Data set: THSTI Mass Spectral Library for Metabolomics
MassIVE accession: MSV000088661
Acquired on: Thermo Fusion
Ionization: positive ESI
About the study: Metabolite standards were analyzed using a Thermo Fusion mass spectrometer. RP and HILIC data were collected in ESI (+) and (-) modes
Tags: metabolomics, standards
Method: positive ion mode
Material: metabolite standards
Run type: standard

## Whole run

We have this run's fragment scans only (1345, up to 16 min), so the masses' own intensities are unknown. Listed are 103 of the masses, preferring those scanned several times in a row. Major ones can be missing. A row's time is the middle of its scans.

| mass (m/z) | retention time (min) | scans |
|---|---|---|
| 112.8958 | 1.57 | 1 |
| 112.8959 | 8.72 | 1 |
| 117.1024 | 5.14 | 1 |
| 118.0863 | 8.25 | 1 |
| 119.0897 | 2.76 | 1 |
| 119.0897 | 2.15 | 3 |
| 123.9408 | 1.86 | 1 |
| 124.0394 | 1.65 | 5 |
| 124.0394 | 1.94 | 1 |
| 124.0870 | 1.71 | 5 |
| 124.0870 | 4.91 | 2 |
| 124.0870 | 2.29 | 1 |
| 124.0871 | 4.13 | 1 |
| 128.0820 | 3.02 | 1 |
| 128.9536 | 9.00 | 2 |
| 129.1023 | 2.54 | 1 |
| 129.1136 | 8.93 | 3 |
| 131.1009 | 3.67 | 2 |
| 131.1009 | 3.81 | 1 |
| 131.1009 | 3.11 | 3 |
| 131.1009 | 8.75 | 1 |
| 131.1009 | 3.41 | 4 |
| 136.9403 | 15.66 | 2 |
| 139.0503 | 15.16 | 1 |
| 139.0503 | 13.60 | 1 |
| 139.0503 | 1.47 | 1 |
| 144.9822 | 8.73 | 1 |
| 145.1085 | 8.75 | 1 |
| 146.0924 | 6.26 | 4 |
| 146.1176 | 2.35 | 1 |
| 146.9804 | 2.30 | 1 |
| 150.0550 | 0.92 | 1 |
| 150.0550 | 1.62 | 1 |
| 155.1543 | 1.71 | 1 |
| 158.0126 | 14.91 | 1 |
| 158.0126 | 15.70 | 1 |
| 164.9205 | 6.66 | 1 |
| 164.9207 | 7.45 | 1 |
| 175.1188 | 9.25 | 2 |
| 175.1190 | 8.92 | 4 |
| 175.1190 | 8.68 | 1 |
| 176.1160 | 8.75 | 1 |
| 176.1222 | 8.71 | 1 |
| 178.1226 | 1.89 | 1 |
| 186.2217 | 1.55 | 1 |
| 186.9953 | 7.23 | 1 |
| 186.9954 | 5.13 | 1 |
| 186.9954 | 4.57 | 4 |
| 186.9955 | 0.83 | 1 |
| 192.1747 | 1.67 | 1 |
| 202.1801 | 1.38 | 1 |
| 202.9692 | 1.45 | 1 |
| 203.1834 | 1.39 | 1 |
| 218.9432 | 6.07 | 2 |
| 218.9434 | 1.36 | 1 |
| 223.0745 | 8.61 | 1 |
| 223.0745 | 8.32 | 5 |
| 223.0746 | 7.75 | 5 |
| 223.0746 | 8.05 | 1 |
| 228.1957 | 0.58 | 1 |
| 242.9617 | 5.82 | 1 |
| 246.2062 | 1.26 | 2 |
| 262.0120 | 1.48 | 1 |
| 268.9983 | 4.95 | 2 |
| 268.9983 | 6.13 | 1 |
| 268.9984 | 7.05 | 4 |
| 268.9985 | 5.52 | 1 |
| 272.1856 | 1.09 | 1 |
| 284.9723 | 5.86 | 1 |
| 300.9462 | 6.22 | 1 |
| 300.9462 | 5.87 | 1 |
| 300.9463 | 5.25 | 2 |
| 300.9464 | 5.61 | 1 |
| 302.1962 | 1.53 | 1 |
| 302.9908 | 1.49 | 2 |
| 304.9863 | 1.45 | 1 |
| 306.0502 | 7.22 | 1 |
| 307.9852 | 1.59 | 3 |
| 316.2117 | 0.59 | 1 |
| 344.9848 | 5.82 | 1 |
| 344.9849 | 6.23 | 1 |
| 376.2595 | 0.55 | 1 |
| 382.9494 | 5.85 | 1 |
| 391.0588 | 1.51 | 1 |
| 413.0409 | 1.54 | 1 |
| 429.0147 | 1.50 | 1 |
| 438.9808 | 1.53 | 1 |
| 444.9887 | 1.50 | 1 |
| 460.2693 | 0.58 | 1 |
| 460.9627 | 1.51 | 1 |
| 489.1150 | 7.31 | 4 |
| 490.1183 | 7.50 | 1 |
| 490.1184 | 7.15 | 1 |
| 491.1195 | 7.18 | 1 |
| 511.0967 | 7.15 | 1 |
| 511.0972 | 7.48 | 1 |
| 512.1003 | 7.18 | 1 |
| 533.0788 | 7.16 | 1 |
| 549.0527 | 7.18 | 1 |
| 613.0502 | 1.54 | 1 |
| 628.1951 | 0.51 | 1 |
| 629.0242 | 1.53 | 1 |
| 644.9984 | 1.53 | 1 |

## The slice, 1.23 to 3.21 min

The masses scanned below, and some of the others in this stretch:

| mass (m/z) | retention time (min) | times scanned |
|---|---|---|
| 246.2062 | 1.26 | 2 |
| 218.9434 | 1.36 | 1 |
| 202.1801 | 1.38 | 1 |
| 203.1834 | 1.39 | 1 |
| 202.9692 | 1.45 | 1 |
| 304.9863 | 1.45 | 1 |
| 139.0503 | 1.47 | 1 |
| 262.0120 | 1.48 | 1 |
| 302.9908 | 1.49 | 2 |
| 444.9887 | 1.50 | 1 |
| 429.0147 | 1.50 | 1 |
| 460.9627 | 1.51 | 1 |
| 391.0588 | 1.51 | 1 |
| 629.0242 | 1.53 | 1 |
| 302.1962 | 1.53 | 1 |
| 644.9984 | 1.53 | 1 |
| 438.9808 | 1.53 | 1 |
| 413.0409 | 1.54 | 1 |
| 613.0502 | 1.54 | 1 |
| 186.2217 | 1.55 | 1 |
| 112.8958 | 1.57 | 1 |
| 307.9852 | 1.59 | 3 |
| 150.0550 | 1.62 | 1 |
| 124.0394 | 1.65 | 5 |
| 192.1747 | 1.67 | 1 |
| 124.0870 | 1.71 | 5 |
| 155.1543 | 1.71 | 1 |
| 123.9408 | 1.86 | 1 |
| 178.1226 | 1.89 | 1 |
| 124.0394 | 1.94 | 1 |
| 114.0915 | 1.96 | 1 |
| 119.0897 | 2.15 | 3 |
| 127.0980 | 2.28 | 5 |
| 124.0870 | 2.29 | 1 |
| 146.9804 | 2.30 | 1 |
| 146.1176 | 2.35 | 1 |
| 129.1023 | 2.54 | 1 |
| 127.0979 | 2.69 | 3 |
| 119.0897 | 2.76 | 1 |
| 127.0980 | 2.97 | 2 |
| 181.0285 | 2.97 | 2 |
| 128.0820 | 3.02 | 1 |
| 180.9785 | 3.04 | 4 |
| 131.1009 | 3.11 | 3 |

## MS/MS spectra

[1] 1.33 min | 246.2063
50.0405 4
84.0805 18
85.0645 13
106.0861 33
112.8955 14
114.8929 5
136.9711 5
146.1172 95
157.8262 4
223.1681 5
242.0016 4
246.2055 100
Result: C13H28NO3+; most likely C13H27NO3 as [M+H]+. No structure assigned.
Possible structures for C13H27NO3 [M+H]+ (probability):
  CC1(C)CC(O)CC(C)(C)N1CCOCCO (in silico): 0.17
  CC(C)(O)CON1C(C)(C)CC(O)CC1(C)C: 0.09
  none of these: 0.74
Peaks:
  246.2055 = C13H28NO3+ (precursor)
  146.1172 = C7H16NO2+ (loss of C6H12O)
  106.0861 = C4H12NO2+ (loss of C9H16O)
  85.0645 = C5H9O+ (loss of C8H19NO2)
  84.0805 = C5H10N+ (loss of C8H18O3)

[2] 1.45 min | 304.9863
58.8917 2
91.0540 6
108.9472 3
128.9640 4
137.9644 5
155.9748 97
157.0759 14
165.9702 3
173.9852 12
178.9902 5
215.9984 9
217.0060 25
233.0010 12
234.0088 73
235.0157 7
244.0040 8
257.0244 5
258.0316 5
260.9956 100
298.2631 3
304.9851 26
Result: Precursor loses CO2 to 260.9956. Low-mass fragments fit 91.0540 C7H7+. No formula scored well. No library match.

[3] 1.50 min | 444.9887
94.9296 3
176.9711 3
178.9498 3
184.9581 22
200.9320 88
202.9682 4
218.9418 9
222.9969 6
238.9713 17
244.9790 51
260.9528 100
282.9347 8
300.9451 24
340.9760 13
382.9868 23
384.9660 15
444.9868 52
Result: Likely inorganic or metal-containing ion.

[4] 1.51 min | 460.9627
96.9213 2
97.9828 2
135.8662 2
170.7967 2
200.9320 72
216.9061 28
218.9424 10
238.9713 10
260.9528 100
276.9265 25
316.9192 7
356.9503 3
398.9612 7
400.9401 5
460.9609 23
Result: Likely inorganic or metal-containing ion.

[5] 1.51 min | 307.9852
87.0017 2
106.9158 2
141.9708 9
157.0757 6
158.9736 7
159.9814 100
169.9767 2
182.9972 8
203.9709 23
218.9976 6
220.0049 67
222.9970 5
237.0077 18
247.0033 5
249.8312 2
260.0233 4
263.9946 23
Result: Precursor loses CO2 to 263.9946. No formula scored well. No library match.

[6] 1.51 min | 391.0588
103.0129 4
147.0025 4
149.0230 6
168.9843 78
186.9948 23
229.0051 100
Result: Precursor loses C6H10O5 to 229.0051. Low-mass fragments fit 149.0230 C8H5O3+. No formula scored well. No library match.

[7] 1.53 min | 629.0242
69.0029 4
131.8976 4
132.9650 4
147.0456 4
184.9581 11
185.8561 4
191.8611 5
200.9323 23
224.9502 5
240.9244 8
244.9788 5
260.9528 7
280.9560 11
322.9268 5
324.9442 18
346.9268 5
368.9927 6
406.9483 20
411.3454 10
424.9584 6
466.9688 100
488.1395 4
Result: Likely inorganic or metal-containing ion.

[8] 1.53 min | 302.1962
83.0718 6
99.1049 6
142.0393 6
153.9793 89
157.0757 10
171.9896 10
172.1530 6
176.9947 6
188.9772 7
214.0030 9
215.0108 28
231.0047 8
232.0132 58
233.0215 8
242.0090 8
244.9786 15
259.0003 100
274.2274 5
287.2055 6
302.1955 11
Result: Best ion formula, uncertain: C15H28NO5+. This scan alone may not settle the call. Some main peaks are unassigned, so the spectrum may be mixed.

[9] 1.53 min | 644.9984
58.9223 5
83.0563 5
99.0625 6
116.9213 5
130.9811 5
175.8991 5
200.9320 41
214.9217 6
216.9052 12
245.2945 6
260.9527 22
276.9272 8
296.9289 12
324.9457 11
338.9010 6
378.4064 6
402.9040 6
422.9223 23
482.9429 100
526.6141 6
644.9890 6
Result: Likely inorganic or metal-containing ion.

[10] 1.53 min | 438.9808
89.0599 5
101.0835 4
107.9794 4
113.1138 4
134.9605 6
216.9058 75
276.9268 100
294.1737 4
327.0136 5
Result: Likely inorganic or metal-containing ion.

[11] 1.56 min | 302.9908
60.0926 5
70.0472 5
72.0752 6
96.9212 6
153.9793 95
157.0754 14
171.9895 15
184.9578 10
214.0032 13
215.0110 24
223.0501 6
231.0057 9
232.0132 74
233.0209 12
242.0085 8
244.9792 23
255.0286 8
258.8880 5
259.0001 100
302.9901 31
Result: Likely metal adduct ion.

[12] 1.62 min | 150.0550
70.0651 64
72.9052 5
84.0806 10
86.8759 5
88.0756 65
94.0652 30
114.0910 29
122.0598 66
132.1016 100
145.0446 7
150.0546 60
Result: The ion is C8H8NO2+.

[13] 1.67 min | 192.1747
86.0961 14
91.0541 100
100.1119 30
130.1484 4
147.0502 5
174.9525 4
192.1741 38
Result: The ion is C13H22N+.
Peaks:
  192.1741 = C13H22N+ (precursor)
  100.1119 = C6H14N+ (loss of C7H8)
  91.0541 = C7H7+ (loss of C6H15N)
  86.0961 = C5H12N+ (loss of C8H10)

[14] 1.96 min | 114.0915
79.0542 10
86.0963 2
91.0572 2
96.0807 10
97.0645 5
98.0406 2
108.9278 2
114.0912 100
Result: The ion is C6H12NO+.
Peaks:
  114.0912 = C6H12NO+ (precursor)
  97.0645 = C6H9O+ (loss of NH3)
  96.0807 = C6H10N+ (loss of H2O)
  86.0963 = C5H12N+ (loss of CO)
  79.0542 = C6H7+ (loss of H2O + NH3)

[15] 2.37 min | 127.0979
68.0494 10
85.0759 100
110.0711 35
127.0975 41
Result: C5H11N4+; most likely C5H10N4 as [M+H]+. No structure assigned.
Possible structures for C5H10N4 [M+H]+ (probability):
  2-(3-cyanopropyl)guanidine, N#CCCCN=C(N)N: 0.49
  5,6-dihydro-1H-pyridazine-2-carboximidamide, N=C(N)N1C=CCCN1: 0.04
  none of these: 0.47
Peaks:
  127.0975 = C5H11N4+ (precursor)
  110.0711 = C5H8N3+ (loss of NH3)
  85.0759 = C4H9N2+ (loss of CH2N2)
  68.0494 = C4H6N+ (loss of CH5N3)

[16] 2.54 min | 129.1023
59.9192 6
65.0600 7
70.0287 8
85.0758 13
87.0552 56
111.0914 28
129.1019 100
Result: C6H13N2O+; most likely C6H12N2O as [M+H]+. No structure assigned.
Possible structures for C6H12N2O [M+H]+ (probability):
  1-propan-2-ylimidazolidin-2-one, CC(C)N1CCNC1=O: 0.06
  N-propan-2-ylaziridine-1-carboxamide, CC(C)NC(=O)N1CC1: 0.04
  C=CCN(N)CC1CO1 (in silico): 0.03
  none of these: 0.87
Peaks:
  129.1019 = C6H13N2O+ (precursor)
  111.0914 = C6H11N2+ (loss of H2O)
  87.0552 = C3H7N2O+ (loss of C3H6)
  85.0758 = C4H9N2+ (loss of C2H4O)
  70.0287 = C3H4NO+ (loss of C3H9N)

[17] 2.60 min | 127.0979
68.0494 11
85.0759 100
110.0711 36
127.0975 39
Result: C5H11N4+; most likely C5H10N4 as [M+H]+. No structure assigned.
Possible structures for C5H10N4 [M+H]+ (probability):
  2-(3-cyanopropyl)guanidine, N#CCCCN=C(N)N: 0.49
  5,6-dihydro-1H-pyridazine-2-carboximidamide, N=C(N)N1C=CCCN1: 0.04
  none of these: 0.47
Peaks:
  127.0975 = C5H11N4+ (precursor)
  110.0711 = C5H8N3+ (loss of NH3)
  85.0759 = C4H9N2+ (loss of CH2N2)
  68.0494 = C4H6N+ (loss of CH5N3)

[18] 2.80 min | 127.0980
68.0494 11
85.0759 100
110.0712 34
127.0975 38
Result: C5H11N4+; most likely C5H10N4 as [M+H]+. No structure assigned.
Possible structures for C5H10N4 [M+H]+ (probability):
  2-(3-cyanopropyl)guanidine, N#CCCCN=C(N)N: 0.49
  5,6-dihydro-1H-pyridazine-2-carboximidamide, N=C(N)N1C=CCCN1: 0.04
  none of these: 0.47
Peaks:
  127.0975 = C5H11N4+ (precursor)
  110.0712 = C5H8N3+ (loss of NH3)
  85.0759 = C4H9N2+ (loss of CH2N2)
  68.0494 = C4H6N+ (loss of CH5N3)

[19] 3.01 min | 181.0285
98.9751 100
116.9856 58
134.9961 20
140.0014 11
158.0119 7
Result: Reads as calcium adduct ion (CaC6H9N2O2+).

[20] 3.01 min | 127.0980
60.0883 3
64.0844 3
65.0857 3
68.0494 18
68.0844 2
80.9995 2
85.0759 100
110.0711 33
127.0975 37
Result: C5H11N4+; most likely C5H10N4 as [M+H]+. No structure assigned.
Possible structures for C5H10N4 [M+H]+ (probability):
  2-(3-cyanopropyl)guanidine, N#CCCCN=C(N)N: 0.49
  5,6-dihydro-1H-pyridazine-2-carboximidamide, N=C(N)N1C=CCCN1: 0.04
  none of these: 0.47
Peaks:
  127.0975 = C5H11N4+ (precursor)
  110.0711 = C5H8N3+ (loss of NH3)
  85.0759 = C4H9N2+ (loss of CH2N2)
  68.0494 = C4H6N+ (loss of CH5N3)

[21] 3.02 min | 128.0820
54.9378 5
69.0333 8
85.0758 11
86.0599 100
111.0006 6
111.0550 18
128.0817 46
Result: The ion is C5H10N3O+.
Peaks:
  128.0817 = C5H10N3O+ (precursor)
  111.0550 = C5H7N2O+ (loss of NH3)
  86.0599 = C4H8NO+ (loss of CH2N2)
  85.0758 = C4H9N2+ (loss of HNCO)
  69.0333 = C4H5O+ (loss of CH5N3)

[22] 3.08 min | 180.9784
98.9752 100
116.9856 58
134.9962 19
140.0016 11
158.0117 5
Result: Likely inorganic or metal-containing ion.

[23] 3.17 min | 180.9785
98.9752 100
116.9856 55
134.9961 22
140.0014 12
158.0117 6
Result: Likely inorganic or metal-containing ion.

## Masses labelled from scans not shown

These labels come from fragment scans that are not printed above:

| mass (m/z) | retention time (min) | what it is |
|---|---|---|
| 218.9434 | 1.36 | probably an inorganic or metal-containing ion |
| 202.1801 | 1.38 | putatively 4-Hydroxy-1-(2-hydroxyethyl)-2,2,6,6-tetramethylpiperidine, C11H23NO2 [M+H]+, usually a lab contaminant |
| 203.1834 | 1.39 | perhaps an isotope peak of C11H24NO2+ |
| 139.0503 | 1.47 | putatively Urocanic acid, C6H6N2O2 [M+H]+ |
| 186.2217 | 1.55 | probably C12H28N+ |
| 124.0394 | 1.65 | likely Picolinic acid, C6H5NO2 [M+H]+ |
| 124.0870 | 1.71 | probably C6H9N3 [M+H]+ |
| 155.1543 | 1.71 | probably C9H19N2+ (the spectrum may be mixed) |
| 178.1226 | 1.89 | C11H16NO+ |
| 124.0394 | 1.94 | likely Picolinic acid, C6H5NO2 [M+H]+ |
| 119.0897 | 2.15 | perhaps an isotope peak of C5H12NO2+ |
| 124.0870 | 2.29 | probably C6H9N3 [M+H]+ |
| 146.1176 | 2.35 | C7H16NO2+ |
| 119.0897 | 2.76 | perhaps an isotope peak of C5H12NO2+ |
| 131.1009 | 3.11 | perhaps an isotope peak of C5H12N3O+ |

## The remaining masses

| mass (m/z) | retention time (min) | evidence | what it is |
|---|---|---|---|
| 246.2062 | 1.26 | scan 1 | probably C13H27NO3 [M+H]+ |
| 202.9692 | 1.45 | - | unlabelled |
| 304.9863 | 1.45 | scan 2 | unlabelled |
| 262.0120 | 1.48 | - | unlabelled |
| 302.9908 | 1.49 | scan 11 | probably a metal adduct ion |
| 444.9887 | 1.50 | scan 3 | probably an inorganic or metal-containing ion |
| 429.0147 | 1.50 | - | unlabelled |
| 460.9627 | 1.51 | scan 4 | probably an inorganic or metal-containing ion |
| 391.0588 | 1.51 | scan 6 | unlabelled |
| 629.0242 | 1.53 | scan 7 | probably an inorganic or metal-containing ion |
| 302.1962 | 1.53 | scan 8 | tentatively C15H28NO5+ (the spectrum may be mixed) |
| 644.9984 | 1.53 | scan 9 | probably an inorganic or metal-containing ion |
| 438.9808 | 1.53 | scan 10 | probably an inorganic or metal-containing ion |
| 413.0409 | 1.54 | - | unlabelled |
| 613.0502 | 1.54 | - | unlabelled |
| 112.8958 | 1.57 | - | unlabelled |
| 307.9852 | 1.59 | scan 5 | unlabelled |
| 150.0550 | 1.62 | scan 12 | probably C8H8NO2+ |
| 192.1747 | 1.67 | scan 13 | C13H22N+ |
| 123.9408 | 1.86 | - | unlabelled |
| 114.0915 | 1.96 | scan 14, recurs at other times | C6H12NO+ (perhaps background, or a peak's tail) |
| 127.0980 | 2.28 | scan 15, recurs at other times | probably C5H10N4 [M+H]+ (perhaps background, or a peak's tail) |
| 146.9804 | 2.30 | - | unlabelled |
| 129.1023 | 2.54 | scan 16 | probably C6H12N2O [M+H]+ |
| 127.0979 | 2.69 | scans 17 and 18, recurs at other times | probably C5H10N4 [M+H]+ (perhaps background, or a peak's tail) |
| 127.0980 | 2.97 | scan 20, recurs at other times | probably C5H10N4 [M+H]+ (perhaps background, or a peak's tail) |
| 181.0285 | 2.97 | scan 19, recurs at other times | probably a calcium adduct ion (perhaps background, or a peak's tail) |
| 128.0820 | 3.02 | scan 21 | C5H10N3O+ |
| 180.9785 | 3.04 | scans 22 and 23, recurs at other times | probably an inorganic or metal-containing ion (perhaps background, or a peak's tail) |